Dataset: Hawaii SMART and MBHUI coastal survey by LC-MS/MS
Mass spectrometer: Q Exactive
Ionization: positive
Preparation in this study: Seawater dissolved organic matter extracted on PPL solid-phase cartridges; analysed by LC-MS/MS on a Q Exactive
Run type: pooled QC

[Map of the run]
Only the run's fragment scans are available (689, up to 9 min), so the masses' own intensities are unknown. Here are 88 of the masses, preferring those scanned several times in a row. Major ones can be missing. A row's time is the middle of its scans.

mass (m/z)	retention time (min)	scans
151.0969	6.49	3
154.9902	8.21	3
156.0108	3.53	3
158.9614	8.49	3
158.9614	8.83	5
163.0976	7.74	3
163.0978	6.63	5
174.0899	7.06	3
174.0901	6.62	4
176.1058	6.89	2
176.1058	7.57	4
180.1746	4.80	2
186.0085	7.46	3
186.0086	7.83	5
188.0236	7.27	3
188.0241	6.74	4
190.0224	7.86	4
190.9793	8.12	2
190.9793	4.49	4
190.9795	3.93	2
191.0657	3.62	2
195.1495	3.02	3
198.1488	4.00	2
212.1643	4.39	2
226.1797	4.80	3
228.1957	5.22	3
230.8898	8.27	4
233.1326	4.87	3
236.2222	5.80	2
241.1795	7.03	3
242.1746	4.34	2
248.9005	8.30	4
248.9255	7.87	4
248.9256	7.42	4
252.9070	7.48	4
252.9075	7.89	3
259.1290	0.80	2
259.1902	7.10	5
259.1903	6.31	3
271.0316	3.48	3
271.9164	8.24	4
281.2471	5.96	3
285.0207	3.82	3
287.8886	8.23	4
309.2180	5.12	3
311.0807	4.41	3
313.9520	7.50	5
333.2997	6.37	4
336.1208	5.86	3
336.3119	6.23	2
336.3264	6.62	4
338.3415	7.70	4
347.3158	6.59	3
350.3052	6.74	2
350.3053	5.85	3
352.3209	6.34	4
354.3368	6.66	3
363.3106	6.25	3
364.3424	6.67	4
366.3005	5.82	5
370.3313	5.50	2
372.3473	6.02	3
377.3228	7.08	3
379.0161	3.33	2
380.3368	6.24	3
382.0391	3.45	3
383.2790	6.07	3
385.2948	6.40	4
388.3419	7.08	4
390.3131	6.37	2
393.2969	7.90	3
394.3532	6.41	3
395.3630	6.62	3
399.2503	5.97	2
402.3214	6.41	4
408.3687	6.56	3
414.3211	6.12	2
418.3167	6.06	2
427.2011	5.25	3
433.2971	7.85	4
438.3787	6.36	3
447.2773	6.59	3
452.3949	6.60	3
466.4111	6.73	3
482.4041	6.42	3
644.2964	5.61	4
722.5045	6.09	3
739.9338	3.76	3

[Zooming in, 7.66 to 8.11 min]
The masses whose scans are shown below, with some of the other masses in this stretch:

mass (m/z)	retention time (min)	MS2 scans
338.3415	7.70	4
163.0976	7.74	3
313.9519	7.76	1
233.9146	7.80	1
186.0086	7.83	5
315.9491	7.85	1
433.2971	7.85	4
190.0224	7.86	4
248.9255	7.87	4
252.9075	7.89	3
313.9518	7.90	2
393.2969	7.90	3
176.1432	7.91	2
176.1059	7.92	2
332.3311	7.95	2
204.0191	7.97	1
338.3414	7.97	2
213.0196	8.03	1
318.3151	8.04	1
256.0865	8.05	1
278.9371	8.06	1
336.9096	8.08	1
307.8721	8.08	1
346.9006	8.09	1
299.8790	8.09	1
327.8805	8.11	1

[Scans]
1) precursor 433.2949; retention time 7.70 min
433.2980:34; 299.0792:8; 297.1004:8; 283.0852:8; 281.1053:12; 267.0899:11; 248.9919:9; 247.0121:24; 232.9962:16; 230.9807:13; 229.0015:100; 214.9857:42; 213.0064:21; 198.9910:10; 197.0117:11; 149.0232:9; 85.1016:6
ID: Ion formula C26H41O5+; adduct and structure open. May be an in-source fragment. Much of the strong signal is not assigned to this ion.

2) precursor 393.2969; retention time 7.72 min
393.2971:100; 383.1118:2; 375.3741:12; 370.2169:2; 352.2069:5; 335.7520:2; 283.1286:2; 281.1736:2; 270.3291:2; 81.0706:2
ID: Ion formula C22H42NaO4+; adduct and structure open. Another ion of the same compound would help confirm this.

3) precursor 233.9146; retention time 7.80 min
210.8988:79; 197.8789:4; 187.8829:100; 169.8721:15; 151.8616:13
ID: Reads as inorganic or metal-containing ion.

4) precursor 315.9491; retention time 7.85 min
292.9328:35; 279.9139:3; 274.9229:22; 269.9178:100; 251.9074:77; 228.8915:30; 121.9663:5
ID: Reads as inorganic or metal-containing ion.

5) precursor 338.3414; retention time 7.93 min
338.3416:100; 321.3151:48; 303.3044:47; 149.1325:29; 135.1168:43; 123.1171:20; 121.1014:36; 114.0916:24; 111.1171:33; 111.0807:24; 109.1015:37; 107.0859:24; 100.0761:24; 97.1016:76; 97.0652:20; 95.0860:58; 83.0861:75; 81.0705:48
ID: C22H44NO+; most likely C22H43NO as [M+H]+. No structure assigned. Likely class: Fatty Acyls.
Peaks:
  81.0705 C6H9+
  83.0861 C6H11+
  95.0860 C7H11+
  97.0652 C6H9O+
  97.1016 C7H13+
  100.0761 C5H10NO+
  107.0859 C8H11+
  109.1015 C8H13+
  111.0807 C7H11O+
  111.1171 C8H15+
  114.0916 C6H12NO+
  121.1014 C9H13+
  123.1171 C9H15+
  135.1168 C10H15+
  149.1325 C11H17+
  321.3151 C22H41O+ (loss of NH3)
  338.3416 C22H44NO+ precursor

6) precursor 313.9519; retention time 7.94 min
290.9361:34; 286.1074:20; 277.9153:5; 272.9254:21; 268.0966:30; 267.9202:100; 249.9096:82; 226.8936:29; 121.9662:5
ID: Reads as inorganic or metal-containing ion.

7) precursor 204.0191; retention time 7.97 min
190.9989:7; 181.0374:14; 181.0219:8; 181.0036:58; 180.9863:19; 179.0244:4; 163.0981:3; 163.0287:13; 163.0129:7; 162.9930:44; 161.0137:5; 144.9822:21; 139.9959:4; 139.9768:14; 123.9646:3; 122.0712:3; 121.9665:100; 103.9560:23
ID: Reads as iron adduct ion (FeC5H12N2O3+).

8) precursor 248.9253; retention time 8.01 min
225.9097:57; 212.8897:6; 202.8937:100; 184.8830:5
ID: Reads as inorganic or metal-containing ion.

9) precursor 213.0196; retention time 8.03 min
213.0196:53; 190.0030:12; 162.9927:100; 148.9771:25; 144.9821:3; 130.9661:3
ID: Reads as iron adduct ion (FeC6H11N3O2+).

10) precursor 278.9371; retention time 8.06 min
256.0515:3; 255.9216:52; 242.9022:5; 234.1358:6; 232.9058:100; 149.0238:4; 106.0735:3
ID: Reads as inorganic or metal-containing ion.

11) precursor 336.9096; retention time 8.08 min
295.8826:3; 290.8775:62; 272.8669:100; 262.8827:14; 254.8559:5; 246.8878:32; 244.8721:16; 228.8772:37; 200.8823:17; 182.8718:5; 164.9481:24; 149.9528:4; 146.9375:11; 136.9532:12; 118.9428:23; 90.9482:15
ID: Reads as inorganic or metal-containing ion.

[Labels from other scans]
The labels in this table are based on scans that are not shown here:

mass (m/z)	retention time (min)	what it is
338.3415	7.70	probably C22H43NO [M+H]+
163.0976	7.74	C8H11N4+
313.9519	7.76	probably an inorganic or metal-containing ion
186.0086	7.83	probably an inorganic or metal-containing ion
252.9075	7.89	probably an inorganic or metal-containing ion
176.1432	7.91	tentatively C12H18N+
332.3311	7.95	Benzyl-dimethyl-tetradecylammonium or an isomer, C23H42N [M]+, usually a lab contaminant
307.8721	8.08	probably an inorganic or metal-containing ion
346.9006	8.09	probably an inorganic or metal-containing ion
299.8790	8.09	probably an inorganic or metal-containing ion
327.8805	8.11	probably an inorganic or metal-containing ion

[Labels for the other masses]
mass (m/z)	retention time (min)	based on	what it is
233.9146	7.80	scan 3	probably an inorganic or metal-containing ion
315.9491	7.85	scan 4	probably an inorganic or metal-containing ion
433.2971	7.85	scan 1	probably C26H41O5+ (the spectrum may be mixed)
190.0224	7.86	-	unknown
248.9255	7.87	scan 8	probably an inorganic or metal-containing ion
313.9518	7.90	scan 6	probably an inorganic or metal-containing ion
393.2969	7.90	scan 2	probably C22H42NaO4+
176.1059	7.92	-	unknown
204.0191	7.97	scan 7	probably an iron adduct ion
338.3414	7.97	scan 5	probably C22H43NO [M+H]+
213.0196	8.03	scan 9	probably an iron adduct ion
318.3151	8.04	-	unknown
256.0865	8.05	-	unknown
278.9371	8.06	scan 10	probably an inorganic or metal-containing ion
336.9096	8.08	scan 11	probably an inorganic or metal-containing ion